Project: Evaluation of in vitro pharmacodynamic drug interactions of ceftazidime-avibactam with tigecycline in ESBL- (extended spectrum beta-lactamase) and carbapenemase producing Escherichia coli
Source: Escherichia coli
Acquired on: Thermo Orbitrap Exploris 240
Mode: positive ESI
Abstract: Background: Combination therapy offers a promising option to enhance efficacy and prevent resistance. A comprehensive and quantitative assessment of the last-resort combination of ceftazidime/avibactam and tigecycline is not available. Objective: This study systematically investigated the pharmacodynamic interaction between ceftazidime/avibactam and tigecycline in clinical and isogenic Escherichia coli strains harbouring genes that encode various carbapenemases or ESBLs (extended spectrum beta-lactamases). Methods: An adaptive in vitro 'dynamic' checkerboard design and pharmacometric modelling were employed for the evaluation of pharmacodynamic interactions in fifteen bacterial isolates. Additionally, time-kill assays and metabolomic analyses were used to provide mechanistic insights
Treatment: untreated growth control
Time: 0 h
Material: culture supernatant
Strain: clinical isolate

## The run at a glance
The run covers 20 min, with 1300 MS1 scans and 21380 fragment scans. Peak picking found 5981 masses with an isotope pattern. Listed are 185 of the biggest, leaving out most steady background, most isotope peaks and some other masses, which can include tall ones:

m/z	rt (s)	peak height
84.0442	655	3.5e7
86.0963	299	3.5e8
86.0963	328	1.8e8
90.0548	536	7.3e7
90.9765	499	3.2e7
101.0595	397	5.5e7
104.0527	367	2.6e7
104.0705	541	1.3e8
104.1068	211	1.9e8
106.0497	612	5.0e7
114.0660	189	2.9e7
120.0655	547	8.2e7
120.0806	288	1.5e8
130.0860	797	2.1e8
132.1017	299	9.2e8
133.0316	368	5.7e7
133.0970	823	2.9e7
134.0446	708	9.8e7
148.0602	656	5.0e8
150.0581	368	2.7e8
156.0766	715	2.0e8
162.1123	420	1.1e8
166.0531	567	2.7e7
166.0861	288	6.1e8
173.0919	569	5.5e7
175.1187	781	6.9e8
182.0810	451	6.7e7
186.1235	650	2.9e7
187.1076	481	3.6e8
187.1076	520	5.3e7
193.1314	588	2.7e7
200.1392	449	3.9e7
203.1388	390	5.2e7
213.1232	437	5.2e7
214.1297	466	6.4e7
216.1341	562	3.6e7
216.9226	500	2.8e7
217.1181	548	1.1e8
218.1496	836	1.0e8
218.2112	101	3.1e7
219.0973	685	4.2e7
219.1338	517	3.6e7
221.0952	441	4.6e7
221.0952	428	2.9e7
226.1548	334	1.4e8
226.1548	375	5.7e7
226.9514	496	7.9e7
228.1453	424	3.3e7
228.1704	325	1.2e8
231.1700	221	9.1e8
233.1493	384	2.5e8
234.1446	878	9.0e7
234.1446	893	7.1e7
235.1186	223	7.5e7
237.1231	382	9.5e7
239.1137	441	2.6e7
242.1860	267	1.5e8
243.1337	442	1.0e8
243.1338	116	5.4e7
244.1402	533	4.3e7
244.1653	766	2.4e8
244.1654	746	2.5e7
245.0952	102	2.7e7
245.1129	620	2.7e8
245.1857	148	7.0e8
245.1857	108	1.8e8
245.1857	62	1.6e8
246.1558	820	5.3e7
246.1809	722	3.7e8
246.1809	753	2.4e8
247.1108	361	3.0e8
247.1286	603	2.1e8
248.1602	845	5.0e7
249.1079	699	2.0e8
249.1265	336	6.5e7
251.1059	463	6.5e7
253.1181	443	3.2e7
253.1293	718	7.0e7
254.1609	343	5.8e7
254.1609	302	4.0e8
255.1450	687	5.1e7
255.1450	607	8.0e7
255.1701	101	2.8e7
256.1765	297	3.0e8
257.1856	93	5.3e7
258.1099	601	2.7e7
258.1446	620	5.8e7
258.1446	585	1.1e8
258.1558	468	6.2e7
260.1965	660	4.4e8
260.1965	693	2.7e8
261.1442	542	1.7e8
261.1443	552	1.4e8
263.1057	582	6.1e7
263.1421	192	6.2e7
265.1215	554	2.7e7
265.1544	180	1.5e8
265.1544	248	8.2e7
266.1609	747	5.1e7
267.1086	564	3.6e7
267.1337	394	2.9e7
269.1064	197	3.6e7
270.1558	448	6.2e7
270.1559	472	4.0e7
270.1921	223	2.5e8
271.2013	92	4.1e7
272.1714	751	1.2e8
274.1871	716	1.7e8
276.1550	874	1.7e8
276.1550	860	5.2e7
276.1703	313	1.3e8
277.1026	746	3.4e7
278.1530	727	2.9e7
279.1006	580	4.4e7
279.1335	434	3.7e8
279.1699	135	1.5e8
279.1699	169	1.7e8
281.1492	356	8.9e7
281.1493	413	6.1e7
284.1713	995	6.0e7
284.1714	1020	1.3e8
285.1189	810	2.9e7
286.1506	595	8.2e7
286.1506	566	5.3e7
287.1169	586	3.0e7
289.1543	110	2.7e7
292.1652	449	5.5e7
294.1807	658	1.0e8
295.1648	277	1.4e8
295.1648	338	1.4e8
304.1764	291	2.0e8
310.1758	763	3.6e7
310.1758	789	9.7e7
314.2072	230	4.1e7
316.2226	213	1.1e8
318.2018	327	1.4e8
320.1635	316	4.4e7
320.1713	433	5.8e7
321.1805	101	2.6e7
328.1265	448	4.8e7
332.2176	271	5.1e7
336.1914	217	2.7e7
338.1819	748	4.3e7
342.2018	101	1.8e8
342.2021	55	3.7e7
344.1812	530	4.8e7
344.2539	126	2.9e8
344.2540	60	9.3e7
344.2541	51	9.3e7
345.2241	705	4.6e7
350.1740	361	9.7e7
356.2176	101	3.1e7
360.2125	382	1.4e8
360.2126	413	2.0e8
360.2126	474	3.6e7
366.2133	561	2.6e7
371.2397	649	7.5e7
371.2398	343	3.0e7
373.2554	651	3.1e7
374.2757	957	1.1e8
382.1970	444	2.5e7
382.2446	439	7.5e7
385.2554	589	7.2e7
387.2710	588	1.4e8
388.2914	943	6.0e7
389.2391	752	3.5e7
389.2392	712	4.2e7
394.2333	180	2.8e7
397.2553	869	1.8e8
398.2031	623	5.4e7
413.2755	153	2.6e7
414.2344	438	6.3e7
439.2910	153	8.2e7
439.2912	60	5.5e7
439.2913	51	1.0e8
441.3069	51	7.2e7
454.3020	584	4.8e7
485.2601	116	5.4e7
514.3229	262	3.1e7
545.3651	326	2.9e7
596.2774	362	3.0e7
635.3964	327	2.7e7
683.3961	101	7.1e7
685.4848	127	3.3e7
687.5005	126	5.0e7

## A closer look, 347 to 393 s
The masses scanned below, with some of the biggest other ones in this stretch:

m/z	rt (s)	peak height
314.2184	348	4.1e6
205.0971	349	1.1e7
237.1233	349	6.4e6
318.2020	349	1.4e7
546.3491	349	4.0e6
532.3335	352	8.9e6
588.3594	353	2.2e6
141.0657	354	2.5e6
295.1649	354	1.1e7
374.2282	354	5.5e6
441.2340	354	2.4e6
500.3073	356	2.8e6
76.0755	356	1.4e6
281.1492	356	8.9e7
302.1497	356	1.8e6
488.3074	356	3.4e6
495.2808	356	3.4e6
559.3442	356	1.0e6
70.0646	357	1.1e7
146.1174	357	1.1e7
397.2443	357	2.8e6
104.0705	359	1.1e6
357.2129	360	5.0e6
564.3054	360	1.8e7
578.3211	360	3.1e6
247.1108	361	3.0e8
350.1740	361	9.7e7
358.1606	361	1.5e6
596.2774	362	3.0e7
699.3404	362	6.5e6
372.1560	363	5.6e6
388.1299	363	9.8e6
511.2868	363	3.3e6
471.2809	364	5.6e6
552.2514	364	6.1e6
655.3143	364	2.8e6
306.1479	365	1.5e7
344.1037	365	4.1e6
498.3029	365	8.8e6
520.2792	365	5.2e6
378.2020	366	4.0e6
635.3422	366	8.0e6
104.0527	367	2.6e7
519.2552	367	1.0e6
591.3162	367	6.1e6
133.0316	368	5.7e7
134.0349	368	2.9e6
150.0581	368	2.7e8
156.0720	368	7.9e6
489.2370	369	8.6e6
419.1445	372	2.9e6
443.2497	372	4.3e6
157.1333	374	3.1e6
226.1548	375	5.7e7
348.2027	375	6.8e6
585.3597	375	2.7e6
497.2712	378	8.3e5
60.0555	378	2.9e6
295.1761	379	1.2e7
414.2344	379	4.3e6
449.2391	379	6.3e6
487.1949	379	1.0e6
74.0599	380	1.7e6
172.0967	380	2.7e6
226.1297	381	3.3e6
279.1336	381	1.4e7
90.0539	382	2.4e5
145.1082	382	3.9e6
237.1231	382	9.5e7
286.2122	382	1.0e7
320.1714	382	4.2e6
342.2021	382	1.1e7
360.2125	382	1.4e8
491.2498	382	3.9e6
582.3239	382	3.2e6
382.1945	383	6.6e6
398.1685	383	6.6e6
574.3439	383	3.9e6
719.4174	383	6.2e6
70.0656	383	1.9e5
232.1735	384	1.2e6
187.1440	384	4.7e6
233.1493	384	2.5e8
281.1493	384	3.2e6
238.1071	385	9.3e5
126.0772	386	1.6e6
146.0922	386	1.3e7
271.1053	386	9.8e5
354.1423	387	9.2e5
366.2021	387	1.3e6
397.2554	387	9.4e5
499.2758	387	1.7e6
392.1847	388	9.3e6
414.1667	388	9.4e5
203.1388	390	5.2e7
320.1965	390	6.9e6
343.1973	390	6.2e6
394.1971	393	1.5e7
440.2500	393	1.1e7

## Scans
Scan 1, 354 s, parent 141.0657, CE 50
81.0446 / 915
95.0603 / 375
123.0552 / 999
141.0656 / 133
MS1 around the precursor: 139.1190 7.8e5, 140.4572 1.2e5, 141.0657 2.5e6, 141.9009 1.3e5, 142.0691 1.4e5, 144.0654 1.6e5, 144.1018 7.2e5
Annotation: Tentatively imidazole propionate, O=C(O)CCc1c[nH]cn1 (C6H8N2O2, [M+H]+). Likely class: Azoles.
Possible structures for C6H8N2O2 [M+H]+ (probability):
- imidazole propionate, O=C(O)CCc1c[nH]cn1 0.53
- 2-(1,2-dihydropyrazin-2-yl)acetic acid, O=C(O)CC1C=NC=CN1 0.05
- not listed 0.42
Peak formulas, by exact mass:
- 141.0656: C6H9N2O2+ precursor
- 123.0552: C6H7N2O+
- 95.0603: C5H7N2+
- 81.0446: C4H5N2+

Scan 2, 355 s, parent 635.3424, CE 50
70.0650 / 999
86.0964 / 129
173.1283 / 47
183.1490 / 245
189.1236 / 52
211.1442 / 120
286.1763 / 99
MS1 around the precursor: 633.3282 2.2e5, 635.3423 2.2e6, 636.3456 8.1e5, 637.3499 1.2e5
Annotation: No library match. No formula scored well. Small ions: 86.0964 C5H12N+, 70.0650 C4H8N+.

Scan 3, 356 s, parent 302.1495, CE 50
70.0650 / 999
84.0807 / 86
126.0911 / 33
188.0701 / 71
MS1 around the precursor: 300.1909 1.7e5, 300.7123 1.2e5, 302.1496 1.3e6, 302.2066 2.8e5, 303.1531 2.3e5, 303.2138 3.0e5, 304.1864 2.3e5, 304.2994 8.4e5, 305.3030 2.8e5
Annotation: [M+H]+ of C16H19N3O3; probably prolyltryptophan, O=C(O)C(Cc1c[nH]c2ccccc12)NC(=O)C1CCCN1 or a near isomer. Likely class: Carboxylic acids and derivatives.
Peak formulas, by exact mass:
- 188.0701: C11H10NO2+
- 84.0807: C5H10N+
- 70.0650: C4H8N+

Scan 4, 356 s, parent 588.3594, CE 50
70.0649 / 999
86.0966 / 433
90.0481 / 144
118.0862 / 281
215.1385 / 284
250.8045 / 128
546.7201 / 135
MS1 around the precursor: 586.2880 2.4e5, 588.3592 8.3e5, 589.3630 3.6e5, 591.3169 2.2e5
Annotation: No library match. No formula scored well. Small ions: 118.0862 C5H12NO2+, 86.0966 C5H12N+, 70.0649 C4H8N+.

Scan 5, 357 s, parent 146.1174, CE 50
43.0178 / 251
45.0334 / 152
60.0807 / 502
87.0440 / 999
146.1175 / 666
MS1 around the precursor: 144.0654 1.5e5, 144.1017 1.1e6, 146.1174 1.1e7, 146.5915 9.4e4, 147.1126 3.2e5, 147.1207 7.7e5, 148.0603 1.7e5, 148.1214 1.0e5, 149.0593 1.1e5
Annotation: Tentatively Deoxycarnitine, C[N+](C)(C)CCCC(=O)O (C7H16NO2, [M]+).
Possible structures for C7H16NO2 [M]+ (probability):
- Deoxycarnitine, C[N+](C)(C)CCCC(=O)O 0.63
- Acetylcholine, CC(=O)OCC[N+](C)(C)C 0.10
- not listed 0.27
Peak formulas, by exact mass:
- 146.1175: C7H16NO2+ precursor
- 87.0440: C4H7O2+
- 60.0807: C3H10N+
- 45.0334: C2H5O+
- 43.0178: C2H3O+

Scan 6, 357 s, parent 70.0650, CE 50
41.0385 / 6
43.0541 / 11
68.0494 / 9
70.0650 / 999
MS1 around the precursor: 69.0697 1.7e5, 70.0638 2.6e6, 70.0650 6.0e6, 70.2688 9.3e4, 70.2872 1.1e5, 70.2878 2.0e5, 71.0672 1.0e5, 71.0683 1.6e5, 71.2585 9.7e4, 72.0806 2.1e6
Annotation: Ion formula C4H8N+; adduct and structure open. Possibly formed in the source.
Peak formulas, by exact mass:
- 70.0650: C4H8N+ precursor
- 43.0541: C3H7+
- 41.0385: C3H5+

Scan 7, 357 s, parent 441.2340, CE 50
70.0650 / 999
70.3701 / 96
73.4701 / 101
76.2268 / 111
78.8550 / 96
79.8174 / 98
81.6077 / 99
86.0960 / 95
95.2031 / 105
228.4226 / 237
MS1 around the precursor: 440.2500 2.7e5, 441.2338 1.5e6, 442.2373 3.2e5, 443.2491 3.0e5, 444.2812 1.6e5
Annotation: Ion C20H33N4O7+, likely [M+H]+ of C20H32N4O7; structure open. Likely class: Polypeptides. This scan alone may not settle the call.
Possible structures for C20H32N4O7 [M+H]+ (probability):
- CC(C)C(NC(=O)C1CCCN1)C(=O)N1CCCC1C(=O)NC(CCC(=O)O)C(=O)O (in silico) 0.15
- CC(C)C(N)C(=O)N1CCCC1C(=O)N1CCCC1C(=O)NC(CCC(=O)O)C(=O)O (in silico) 0.03
- not listed 0.82
Peak formulas, by exact mass:
- 86.0960: C5H12N+
- 70.0650: C4H8N+

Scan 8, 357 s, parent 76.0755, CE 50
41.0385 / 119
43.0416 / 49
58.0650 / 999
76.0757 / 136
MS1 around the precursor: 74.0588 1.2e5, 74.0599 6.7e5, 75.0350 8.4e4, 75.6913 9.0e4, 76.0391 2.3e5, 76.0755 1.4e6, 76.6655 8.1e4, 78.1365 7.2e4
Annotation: [M+H]+ of C3H9NO, probably 1-Amino-2-propanol, CC(O)CN. Likely class: Organonitrogen compounds.
Possible structures for C3H9NO [M+H]+ (probability):
- 1-Amino-2-propanol, CC(O)CN 0.71
- Alaninol, CC(N)CO 0.03
- not listed 0.26
Peak formulas, by exact mass:
- 76.0757: C3H10NO+ precursor
- 58.0650: C3H8N+
- 41.0385: C3H5+

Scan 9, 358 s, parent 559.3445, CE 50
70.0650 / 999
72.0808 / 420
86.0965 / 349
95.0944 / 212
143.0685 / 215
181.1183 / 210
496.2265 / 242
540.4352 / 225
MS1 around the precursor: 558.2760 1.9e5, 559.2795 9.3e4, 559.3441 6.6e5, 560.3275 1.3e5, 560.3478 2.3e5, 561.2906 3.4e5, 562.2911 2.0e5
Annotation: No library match. No formula scored well. Small ions: 86.0965 C5H12N+, 72.0808 C4H10N+, 70.0650 C4H8N+.

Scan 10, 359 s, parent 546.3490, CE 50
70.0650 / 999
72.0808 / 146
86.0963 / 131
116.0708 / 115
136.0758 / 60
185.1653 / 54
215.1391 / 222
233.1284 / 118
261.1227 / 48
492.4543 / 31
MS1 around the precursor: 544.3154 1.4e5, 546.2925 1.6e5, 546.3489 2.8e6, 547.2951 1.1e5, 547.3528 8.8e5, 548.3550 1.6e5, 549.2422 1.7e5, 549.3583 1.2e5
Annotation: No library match. No formula scored well. Small ions: 136.0758 C8H10NO+, 116.0708 C5H10NO2+, 86.0963 C5H12N+, 72.0808 C4H10N+, 70.0650 C4H8N+.

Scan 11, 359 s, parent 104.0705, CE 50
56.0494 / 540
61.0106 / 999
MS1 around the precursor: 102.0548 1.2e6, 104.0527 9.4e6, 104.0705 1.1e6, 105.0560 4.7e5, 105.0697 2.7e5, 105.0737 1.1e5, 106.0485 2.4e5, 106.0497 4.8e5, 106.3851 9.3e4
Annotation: Ion C4H10NO2+, likely [M+H]+ of C4H9NO2; structure open. Some main peaks are unassigned, so the spectrum may be mixed. The spectrum may be mixed.

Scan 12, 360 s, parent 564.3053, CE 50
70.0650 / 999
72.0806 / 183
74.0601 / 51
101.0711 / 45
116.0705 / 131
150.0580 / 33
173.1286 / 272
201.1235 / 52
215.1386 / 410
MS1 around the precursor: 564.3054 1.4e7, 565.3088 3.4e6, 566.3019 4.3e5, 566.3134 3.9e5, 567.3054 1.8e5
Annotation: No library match. Formula candidates: C32H42N3O6+ 0.09. Small ions: 173.1286 C8H17N2O2+, 116.0705 C5H10NO2+, 74.0601 C3H8NO+, 72.0806 C4H10N+, 70.0650 C4H8N+.

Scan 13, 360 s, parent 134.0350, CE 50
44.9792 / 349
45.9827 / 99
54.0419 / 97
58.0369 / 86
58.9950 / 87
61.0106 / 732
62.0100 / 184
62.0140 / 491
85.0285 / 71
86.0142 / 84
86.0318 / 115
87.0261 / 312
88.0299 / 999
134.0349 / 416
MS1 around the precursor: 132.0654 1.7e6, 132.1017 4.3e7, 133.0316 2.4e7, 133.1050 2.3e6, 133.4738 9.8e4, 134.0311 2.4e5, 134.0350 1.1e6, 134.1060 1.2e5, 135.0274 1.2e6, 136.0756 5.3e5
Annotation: Ion formula C5H9O2S+; adduct and structure open. The selected precursor is its M+1 isotope peak.

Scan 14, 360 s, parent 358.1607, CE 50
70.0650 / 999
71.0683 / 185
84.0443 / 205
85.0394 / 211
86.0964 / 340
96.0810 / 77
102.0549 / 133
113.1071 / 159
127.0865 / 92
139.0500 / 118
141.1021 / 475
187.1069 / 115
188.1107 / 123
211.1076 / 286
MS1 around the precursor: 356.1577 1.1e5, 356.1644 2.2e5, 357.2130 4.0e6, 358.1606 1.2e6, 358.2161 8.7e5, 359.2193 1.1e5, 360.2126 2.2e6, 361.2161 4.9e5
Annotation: Best ion formula, uncertain: C15H24N3O7+. Likely class: Carboxylic acids and derivatives.
Peak formulas, by exact mass:
- 211.1076: C10H15N2O3+
- 187.1069: C8H15N2O3+
- 141.1021: C7H13N2O+
- 139.0500: C6H7N2O2+
- 127.0865: C6H11N2O+
- 113.1071: C6H13N2+
- 102.0549: C4H8NO2+
- 96.0810: C6H10N+
- 86.0964: C5H12N+
- 85.0394: C3H5N2O+
- 84.0443: C4H6NO+
- 70.0650: C4H8N+

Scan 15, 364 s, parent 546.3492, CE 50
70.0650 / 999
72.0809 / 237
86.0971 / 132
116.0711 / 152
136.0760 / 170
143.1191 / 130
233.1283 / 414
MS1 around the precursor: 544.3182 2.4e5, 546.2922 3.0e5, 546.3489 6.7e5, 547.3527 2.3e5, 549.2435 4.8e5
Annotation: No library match. No formula scored well. Small ions: 136.0760 C8H10NO+, 72.0809 C4H10N+, 70.0650 C4H8N+.

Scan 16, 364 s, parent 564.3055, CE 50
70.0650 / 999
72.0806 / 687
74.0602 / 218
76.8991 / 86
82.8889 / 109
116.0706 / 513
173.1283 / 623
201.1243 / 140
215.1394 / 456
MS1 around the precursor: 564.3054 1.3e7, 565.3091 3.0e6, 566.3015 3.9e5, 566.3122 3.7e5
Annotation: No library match. Formula candidates: C32H42N3O6+ 0.14. Small ions: 173.1283 C8H17N2O2+, 116.0706 C5H10NO2+, 74.0602 C3H8NO+, 72.0806 C4H10N+, 70.0650 C4H8N+.

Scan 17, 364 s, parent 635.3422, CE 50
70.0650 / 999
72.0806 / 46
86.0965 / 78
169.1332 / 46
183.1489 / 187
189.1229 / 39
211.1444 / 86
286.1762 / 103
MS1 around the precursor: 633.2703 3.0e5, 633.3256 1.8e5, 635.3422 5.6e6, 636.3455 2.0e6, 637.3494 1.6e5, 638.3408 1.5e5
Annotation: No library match. No formula scored well. Small ions: 86.0965 C5H12N+, 70.0650 C4H8N+.

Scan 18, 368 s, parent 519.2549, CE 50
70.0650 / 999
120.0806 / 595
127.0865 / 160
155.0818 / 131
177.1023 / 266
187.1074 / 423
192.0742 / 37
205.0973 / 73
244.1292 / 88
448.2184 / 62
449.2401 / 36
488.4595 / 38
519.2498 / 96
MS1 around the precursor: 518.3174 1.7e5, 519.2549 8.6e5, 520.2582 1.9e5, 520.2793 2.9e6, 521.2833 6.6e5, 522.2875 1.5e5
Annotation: Ion C24H35N6O7+, likely [M+H]+ of C24H34N6O7; structure open. Likely class: Polypeptides.
Peak formulas, by exact mass:
- 519.2498: C24H35N6O7+ precursor
- 448.2184: C21H30N5O6+
- 244.1292: C10H18N3O4+
- 205.0973: C11H13N2O2+
- 187.1074: C8H15N2O3+
- 177.1023: C10H13N2O+
- 155.0818: C7H11N2O2+
- 127.0865: C6H11N2O+
- 120.0806: C8H10N+
- 70.0650: C4H8N+

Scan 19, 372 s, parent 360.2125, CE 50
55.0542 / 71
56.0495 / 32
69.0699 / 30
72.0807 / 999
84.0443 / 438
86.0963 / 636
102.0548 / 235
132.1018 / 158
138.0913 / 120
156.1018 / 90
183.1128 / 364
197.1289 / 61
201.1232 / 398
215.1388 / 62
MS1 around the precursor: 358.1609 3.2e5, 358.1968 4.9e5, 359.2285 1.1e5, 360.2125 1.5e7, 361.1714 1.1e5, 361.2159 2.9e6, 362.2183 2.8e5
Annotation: [M+H]+ of C16H29N3O6; a weak lead is Glu-Val-Leu, CC(C)CC(NC(=O)C(NC(=O)C(N)CCC(=O)O)C(C)C)C(=O)O or something close to it. Likely class: Polypeptides.
Peak formulas, by exact mass:
- 215.1388: C10H19N2O3+
- 201.1232: C9H17N2O3+
- 197.1289: C10H17N2O2+
- 183.1128: C9H15N2O2+
- 156.1018: C8H14NO2+
- 138.0913: C8H12NO+
- 132.1018: C6H14NO2+
- 102.0548: C4H8NO2+
- 86.0963: C5H12N+
- 84.0443: C4H6NO+
- 72.0807: C4H10N+
- 55.0542: C4H7+

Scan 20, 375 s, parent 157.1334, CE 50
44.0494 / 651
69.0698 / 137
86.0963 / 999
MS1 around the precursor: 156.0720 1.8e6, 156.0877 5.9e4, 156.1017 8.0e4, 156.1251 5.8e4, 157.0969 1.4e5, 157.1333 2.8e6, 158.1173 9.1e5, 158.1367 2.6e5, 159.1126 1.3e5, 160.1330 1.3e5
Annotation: Ion C8H17N2O+, likely [M+H]+ of C8H16N2O; structure open. Likely class: Carboxylic acids and derivatives.
Possible structures for C8H16N2O [M+H]+ (probability):
- 2-amino-N-cyclopentylpropanamide, CC(N)C(=O)NC1CCCC1 0.06
- 2-amino-1-piperidin-1-ylpropan-1-one, CC(N)C(=O)N1CCCCC1 0.04
- not listed 0.90
Peak formulas, by exact mass:
- 86.0963: C5H12N+
- 69.0698: C5H9+
- 44.0494: C2H6N+

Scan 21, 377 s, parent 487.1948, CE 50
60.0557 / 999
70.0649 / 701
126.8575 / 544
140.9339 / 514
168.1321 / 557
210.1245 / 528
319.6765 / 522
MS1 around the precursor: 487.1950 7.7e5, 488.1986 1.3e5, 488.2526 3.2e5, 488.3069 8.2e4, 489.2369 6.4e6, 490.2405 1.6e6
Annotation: Ion C22H32KN4O6+, likely [M+K]+ of C22H32N4O6; structure open. Likely class: Polypeptides. This ion alone may not settle the call.
Peak formulas, by exact mass:
- 70.0649: C4H8N+

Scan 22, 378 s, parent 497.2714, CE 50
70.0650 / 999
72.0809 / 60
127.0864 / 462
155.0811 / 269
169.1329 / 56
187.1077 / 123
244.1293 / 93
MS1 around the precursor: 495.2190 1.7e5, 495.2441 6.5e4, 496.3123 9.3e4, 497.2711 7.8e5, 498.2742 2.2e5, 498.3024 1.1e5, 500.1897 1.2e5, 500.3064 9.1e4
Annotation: [M+H]+ of C22H36N6O7; a weak lead is CC(NC(=O)C1CCCN1C(=O)CNC(=O)C(NC(=O)C1CCCN1C(=O)CN)C(C)C)C(=O)O or something close to it. Likely class: Polypeptides.
Peak formulas, by exact mass:
- 244.1293: C10H18N3O4+
- 187.1077: C8H15N2O3+
- 169.1329: C9H17N2O+
- 155.0811: C7H11N2O2+
- 127.0864: C6H11N2O+
- 72.0809: C4H10N+
- 70.0650: C4H8N+

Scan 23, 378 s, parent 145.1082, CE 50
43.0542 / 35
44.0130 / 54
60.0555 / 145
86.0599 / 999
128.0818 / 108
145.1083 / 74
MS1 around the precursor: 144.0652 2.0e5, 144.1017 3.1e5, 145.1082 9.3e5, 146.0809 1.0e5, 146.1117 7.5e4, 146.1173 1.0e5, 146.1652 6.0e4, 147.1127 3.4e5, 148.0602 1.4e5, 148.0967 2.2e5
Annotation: [M+H]+ of C5H12N4O, probably 4-guanidinobutanamide, NC(=O)CCCN=C(N)N.
Possible structures for C5H12N4O [M+H]+ (probability):
- 4-guanidinobutanamide, NC(=O)CCCN=C(N)N 0.82
- not listed 0.18
Peak formulas, by exact mass:
- 145.1083: C5H13N4O+ precursor
- 128.0818: C5H10N3O+
- 86.0599: C4H8NO+ (*CCCC(N)=O)
- 44.0130: CH2NO+

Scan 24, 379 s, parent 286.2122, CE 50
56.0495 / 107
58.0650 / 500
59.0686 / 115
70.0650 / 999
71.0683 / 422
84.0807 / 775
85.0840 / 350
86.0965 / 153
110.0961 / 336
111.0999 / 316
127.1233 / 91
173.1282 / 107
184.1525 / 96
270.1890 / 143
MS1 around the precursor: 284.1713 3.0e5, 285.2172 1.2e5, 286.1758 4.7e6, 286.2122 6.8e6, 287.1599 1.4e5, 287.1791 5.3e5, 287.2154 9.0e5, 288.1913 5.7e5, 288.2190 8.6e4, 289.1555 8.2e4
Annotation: Best ion formula, uncertain: C14H28N3O3+. Likely class: Carboxylic acids and derivatives.
Peak formulas, by exact mass:
- 173.1282: C8H17N2O2+
- 127.1233: C7H15N2+
- 110.0961: C7H12N+
- 86.0965: C5H12N+
- 84.0807: C5H10N+
- 70.0650: C4H8N+
- 58.0650: C3H8N+
- 56.0495: C3H6N+

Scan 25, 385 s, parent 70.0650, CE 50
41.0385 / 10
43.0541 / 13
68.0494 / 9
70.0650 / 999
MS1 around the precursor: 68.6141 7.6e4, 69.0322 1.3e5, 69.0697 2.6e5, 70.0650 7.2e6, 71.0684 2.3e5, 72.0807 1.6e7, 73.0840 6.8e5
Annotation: Ion formula C4H8N+; adduct and structure open.
Peak formulas, by exact mass:
- 70.0650: C4H8N+ precursor
- 43.0541: C3H7+
- 41.0385: C3H5+

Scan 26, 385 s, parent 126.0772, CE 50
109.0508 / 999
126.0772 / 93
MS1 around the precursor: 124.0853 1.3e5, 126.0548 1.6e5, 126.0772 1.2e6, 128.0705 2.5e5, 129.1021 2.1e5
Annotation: Ion C4H8N5+, likely [M+H]+ of C4H7N5; structure open. Likely class: Azoles.
Possible structures for C4H7N5 [M+H]+ (probability):
- 4-amino-1H-imidazole-5-carboximidamide, N=C(N)c1[nH]cnc1N 0.45
- not listed 0.55
Peak formulas, by exact mass:
- 126.0772: C4H8N5+ precursor
- 109.0508: C4H5N4+

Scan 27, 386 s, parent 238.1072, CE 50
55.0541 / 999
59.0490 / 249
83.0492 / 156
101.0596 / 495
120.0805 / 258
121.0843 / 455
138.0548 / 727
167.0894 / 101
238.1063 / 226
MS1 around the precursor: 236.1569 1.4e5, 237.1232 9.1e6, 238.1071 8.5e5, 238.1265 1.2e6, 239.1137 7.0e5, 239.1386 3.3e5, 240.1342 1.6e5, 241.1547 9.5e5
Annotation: Ion C12H16NO4+, likely [M]+ of C12H16NO4; structure open. The spectrum may be mixed.
Possible structures for C12H16NO4 [M]+ (probability):
- Cc1ccc(C(=O)O)c[n+]1CCCCC(=O)O (in silico) 0.14
- Cc1cc(C(=O)O)cc[n+]1CCCCC(=O)O (in silico) 0.03
- not listed 0.83
Peak formulas, by exact mass:
- 238.1063: C12H16NO4+ precursor
- 138.0548: C7H8NO2+
- 120.0805: C8H10N+
- 101.0596: C5H9O2+
- 83.0492: C5H7O+
- 59.0490: C3H7O+
- 55.0541: C4H7+

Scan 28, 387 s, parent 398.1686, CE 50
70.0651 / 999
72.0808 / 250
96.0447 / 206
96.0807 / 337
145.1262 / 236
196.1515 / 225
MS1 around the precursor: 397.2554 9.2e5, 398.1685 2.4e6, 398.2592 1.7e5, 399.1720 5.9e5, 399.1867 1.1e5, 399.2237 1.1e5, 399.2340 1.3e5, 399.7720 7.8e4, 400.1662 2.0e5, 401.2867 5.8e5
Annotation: This mass peaks at the same time as that of scan 19, and the two masses fit one molecule, C16H29N3O6, as [M+H]+ there and [M+K]+ here. Going by this scan only: [M+K]+ of C16H29N3O6; a weak lead is Glu-Ile-Val, CCC(C)C(NC(=O)C(N)CCC(=O)O)C(=O)NC(C(=O)O)C(C)C or something close to it. This ion alone may not settle the call.
Peak formulas, by exact mass:
- 96.0807: C6H10N+
- 96.0447: C5H6NO+
- 72.0808: C4H10N+
- 70.0651: C4H8N+

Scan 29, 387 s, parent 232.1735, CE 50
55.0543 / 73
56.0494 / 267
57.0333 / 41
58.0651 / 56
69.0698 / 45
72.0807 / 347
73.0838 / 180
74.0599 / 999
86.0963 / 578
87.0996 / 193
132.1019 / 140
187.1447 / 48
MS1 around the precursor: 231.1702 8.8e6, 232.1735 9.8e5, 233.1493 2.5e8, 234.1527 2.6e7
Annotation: [M+H]+ of C11H22N2O3; a weak lead is H-Ile-Val-OH, CCC(C)C(N)C(=O)NC(C(=O)O)C(C)C or something close to it. Likely class: Carboxylic acids and derivatives. The selected precursor is its M+1 isotope peak.

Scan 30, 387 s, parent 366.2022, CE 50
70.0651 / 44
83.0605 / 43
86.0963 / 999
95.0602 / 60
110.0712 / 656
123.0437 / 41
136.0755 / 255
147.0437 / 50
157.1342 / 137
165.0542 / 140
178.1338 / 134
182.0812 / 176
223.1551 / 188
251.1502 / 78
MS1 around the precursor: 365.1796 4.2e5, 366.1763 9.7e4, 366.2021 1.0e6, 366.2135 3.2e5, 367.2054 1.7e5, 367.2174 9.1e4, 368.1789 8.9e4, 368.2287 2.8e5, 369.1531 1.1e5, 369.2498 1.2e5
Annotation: Ion C18H28N3O5+, likely [M+H]+ of C18H27N3O5; structure open. Likely class: Polypeptides.
Possible structures for C18H27N3O5 [M+H]+ (probability):
- Leu-Ala-Tyr, CC(C)CC(N)C(=O)NC(C)C(=O)NC(Cc1ccc(O)cc1)C(=O)O 0.16
- Ile-Ala-Tyr, CCC(C)C(N)C(=O)NC(C)C(=O)NC(Cc1ccc(O)cc1)C(=O)O 0.10
- not listed 0.74
Peak formulas, by exact mass:
- 182.0812: C9H12NO3+
- 178.1338: C10H16N3+
- 165.0542: C9H9O3+
- 157.1342: C8H17N2O+
- 147.0437: C9H7O2+
- 136.0755: C8H10NO+
- 123.0437: C7H7O2+
- 110.0712: C5H8N3+
- 95.0602: C5H7N2+
- 86.0963: C5H12N+
- 83.0605: C4H7N2+
- 70.0651: C4H8N+

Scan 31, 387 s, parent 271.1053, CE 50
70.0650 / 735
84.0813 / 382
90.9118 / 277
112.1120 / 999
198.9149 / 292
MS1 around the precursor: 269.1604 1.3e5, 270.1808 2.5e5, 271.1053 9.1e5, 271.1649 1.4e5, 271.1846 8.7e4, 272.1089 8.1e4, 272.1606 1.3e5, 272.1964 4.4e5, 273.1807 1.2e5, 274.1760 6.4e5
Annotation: Ion C10H20KN2O4+, likely [M+K]+ of C10H20N2O4; structure open. Likely class: Carboxylic acids and derivatives. This ion alone may not settle the call.
Peak formulas, by exact mass:
- 112.1120: C7H14N+
- 84.0813: C5H10N+
- 70.0650: C4H8N+

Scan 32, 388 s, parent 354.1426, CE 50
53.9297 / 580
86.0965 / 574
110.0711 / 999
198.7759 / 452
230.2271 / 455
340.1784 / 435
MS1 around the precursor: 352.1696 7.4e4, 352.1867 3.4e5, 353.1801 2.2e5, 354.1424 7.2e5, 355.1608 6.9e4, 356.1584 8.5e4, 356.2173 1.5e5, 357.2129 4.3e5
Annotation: Best ion formula, uncertain: C14H25KN3O5+. This ion alone may not settle the call. Some main peaks are unassigned, so the spectrum may be mixed.

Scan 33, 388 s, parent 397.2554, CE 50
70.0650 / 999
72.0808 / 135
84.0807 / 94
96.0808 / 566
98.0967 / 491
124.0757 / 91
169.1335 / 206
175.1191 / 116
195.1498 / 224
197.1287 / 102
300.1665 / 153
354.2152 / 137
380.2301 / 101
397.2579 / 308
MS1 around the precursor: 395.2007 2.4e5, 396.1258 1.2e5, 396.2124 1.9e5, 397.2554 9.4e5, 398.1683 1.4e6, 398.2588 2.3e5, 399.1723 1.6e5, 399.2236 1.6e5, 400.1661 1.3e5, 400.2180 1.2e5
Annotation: Best ion formula, uncertain: C18H33N6O4+.
Peak formulas, by exact mass:
- 397.2579: C18H33N6O4+ precursor
- 300.1665: C12H22N5O4+
- 197.1287: C10H17N2O2+
- 195.1498: C11H19N2O+
- 175.1191: C6H15N4O2+
- 169.1335: C9H17N2O+
- 124.0757: C7H10NO+
- 98.0967: C6H12N+
- 96.0808: C6H10N+
- 84.0807: C5H10N+
- 72.0808: C4H10N+
- 70.0650: C4H8N+

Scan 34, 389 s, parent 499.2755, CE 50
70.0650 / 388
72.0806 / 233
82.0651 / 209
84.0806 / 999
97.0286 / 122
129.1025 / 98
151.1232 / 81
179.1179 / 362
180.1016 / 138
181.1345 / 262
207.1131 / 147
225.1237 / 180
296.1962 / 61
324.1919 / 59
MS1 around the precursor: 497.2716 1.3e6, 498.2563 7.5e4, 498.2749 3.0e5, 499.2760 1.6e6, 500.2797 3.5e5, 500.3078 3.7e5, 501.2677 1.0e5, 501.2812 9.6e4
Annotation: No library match. Formula candidates: C23H39N4O8+ 0.26. Small ions: 151.1232 C9H15N2+, 129.1025 C6H13N2O+, 97.0286 C5H5O2+, 84.0806 C5H10N+, 82.0651 C5H8N+, 72.0806 C4H10N+, 70.0650 C4H8N+.

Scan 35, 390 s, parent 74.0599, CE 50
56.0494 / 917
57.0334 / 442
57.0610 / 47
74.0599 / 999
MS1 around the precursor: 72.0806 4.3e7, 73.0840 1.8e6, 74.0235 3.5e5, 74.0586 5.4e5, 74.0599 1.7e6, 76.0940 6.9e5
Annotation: Ion formula C3H8NO+; adduct and structure open. Possibly formed in the source.
Peak formulas, by exact mass:
- 74.0599: C3H8NO+ precursor
- 57.0334: C3H5O+
- 56.0494: C3H6N+

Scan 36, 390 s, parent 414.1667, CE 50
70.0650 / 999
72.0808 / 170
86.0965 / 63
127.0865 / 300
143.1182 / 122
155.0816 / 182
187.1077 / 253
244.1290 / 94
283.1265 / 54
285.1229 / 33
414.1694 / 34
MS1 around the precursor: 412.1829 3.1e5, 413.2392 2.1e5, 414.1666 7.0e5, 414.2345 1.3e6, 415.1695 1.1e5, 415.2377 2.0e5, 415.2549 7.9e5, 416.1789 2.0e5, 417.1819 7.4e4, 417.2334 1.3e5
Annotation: [M+Na]+ of C16H29N3O6S; a weak lead is Glu-Leu-Met, CSCCC(NC(=O)C(CC(C)C)NC(=O)C(N)CCC(=O)O)C(=O)O or something close to it. This ion alone may not settle the call. The spectrum may be mixed.
Peak formulas, by exact mass:
- 414.1694: C16H29N3NaO6S+ precursor
- 283.1265: C11H20N2NaO5+
- 244.1290: C10H18N3O4+
- 187.1077: C8H15N2O3+
- 155.0816: C7H11N2O2+
- 143.1182: C7H15N2O+
- 127.0865: C6H11N2O+
- 86.0965: C5H12N+
- 72.0808: C4H10N+
- 70.0650: C4H8N+

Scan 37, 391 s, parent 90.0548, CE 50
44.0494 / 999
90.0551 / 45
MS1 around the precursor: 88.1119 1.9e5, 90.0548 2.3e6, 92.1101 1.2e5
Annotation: Tentatively Alanine, CC(N)C(=O)O (C3H7NO2, [M+H]+). Likely class: Carboxylic acids and derivatives.
Possible structures for C3H7NO2 [M+H]+ (probability):
- Alanine, CC(N)C(=O)O 0.51
- Sarcosine, CNCC(=O)O 0.13
- not listed 0.36
Peak formulas, by exact mass:
- 90.0551: C3H8NO2+ precursor
- 44.0494: C2H6N+

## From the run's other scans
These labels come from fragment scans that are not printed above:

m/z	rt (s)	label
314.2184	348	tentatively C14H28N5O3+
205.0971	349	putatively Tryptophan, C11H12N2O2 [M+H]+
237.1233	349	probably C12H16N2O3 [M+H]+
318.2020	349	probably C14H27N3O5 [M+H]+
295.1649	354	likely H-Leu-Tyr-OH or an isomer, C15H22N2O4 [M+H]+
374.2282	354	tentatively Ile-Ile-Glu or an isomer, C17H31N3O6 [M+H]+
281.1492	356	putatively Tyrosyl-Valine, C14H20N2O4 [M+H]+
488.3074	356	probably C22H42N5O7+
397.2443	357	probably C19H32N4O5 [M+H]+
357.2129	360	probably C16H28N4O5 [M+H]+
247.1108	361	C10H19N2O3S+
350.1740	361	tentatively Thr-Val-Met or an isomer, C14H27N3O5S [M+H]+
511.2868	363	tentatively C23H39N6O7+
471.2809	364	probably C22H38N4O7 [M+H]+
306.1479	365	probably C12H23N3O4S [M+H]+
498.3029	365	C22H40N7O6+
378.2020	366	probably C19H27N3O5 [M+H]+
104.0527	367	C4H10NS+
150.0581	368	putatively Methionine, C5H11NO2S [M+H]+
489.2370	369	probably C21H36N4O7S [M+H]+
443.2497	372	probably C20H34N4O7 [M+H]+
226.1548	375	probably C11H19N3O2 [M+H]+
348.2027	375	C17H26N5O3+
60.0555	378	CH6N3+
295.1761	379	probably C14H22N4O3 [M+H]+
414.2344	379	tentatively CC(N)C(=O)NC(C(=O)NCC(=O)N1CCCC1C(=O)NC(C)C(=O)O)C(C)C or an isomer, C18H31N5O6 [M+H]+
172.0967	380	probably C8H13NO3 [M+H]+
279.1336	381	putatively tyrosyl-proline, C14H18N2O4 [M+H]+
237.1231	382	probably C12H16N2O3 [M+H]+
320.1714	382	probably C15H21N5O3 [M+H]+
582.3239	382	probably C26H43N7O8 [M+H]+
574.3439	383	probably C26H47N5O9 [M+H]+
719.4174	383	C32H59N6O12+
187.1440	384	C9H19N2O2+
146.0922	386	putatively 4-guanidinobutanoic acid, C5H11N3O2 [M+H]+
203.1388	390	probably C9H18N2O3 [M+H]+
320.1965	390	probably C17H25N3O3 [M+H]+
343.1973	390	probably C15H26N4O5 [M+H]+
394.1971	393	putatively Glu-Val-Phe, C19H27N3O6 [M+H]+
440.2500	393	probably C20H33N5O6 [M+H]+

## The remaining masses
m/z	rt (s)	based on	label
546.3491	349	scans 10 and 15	no label
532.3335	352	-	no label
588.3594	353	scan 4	no label
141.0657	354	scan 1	tentatively imidazole propionate, C6H8N2O2 [M+H]+
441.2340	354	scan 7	probably C20H32N4O7 [M+H]+
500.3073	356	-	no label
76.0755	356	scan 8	likely 1-Amino-2-propanol, C3H9NO [M+H]+
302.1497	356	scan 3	likely prolyltryptophan or an isomer, C16H19N3O3 [M+H]+
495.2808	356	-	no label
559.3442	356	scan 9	no label
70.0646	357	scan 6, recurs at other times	C4H8N+ (perhaps background, or a peak's tail)
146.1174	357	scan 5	tentatively Deoxycarnitine, C7H16NO2 [M]+
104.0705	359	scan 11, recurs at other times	probably C4H9NO2 [M+H]+ (the spectrum may be mixed) (perhaps background, or a peak's tail)
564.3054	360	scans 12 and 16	no label
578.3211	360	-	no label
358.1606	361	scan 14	tentatively C15H24N3O7+
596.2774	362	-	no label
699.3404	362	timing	probably [2M+H]+ of the molecule that gives 350.1740 (tentatively Thr-Val-Met or an isomer)
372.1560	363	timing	probably [M+Na]+ of the molecule that gives 350.1740 (tentatively Thr-Val-Met or an isomer)
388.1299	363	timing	probably [M+K]+ of the molecule that gives 350.1740 (tentatively Thr-Val-Met or an isomer)
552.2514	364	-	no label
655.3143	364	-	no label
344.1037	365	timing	probably [M+K]+ of the molecule that gives 306.1479 (C12H23N3O4S)
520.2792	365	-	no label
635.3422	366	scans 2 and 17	no label
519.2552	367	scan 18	probably C24H34N6O7 [M+H]+
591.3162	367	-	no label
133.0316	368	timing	probably [M+H-NH3]+ of the molecule that gives 150.0581 (putatively Methionine)
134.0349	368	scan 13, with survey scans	probably an isotope peak of 133.0316
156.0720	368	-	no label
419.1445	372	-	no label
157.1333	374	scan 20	probably C8H16N2O [M+H]+
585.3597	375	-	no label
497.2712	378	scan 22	tentatively CC(NC(=O)C1CCCN1C(=O)CNC(=O)C(NC(=O)C1CCCN1C(=O)CN)C(C)C)C(=O)O or an isomer, C22H36N6O7 [M+H]+
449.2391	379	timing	probably [M+H]+ of the molecule that gives 487.1949 (C22H32N4O6)
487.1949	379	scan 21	probably C22H32N4O6 [M+K]+
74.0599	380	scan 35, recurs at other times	C3H8NO+ (perhaps background, or a peak's tail)
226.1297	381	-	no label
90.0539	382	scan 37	tentatively Alanine, C3H7NO2 [M+H]+
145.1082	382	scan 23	likely 4-guanidinobutanamide, C5H12N4O [M+H]+
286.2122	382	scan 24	tentatively C14H28N3O3+
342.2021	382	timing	probably [M+H-H2O]+ of the molecule that gives 360.2125 (tentatively Glu-Val-Leu or an isomer)
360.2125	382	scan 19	tentatively Glu-Val-Leu or an isomer, C16H29N3O6 [M+H]+
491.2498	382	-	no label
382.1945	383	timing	probably [M+Na]+ of the molecule that gives 360.2125 (tentatively Glu-Val-Leu or an isomer)
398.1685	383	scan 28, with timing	tentatively Glu-Ile-Val or an isomer, C16H29N3O6 [M+K]+, though it may just be [M+K]+ of the molecule that gives 360.2125 (tentatively Glu-Val-Leu or an isomer)
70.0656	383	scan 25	C4H8N+
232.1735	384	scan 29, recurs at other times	perhaps an isotope peak of C11H23N2O3+ (perhaps background, or a peak's tail)
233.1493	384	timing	probably [M+H]+ of the molecule that gives 271.1053 (C10H20N2O4)
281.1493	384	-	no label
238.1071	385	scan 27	probably C12H16NO4 [M]+ (the spectrum may be mixed)
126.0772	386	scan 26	probably C4H7N5 [M+H]+
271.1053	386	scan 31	probably C10H20N2O4 [M+K]+
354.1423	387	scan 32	tentatively C14H25KN3O5+ (the spectrum may be mixed)
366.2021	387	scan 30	probably C18H27N3O5 [M+H]+
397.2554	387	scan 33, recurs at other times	tentatively C18H33N6O4+ (perhaps background, or a peak's tail)
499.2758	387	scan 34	no label
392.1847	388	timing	probably [M+H]+ of the molecule that gives 414.1667 (tentatively Glu-Leu-Met or an isomer)
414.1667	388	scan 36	tentatively Glu-Leu-Met or an isomer, C16H29N3O6S [M+Na]+ (the spectrum may be mixed)

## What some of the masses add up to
- At 361 s, 4 masses probably come from one molecule, tentatively Thr-Val-Met or an isomer (C14H27N3O5S): 350.1740 [M+H]+, 372.1560 [M+Na]+, 388.1299 [M+K]+ and 699.3404 [2M+H]+.
- At 365 s, 2 masses probably come from one molecule, C12H23N3O4S: 306.1479 [M+H]+ and 344.1037 [M+K]+.
- At 368 s, 2 masses probably come from one molecule, putatively Methionine (C5H11NO2S): 150.0581 [M+H]+ and 133.0316 [M+H-NH3]+.
- At 379 s, 2 masses probably come from one molecule, C22H32N4O6: 487.1949 [M+K]+ and 449.2391 [M+H]+.
- At 382 s, 3 masses probably come from one molecule, tentatively Glu-Val-Leu or an isomer (C16H29N3O6): 360.2125 [M+H]+, 382.1945 [M+Na]+ and 342.2021 [M+H-H2O]+.
- At 386 s, 2 masses probably come from one molecule, C10H20N2O4: 271.1053 [M+K]+ and 233.1493 [M+H]+.
- At 388 s, 2 masses probably come from one molecule, tentatively Glu-Leu-Met or an isomer (C16H29N3O6S): 414.1667 [M+Na]+ and 392.1847 [M+H]+.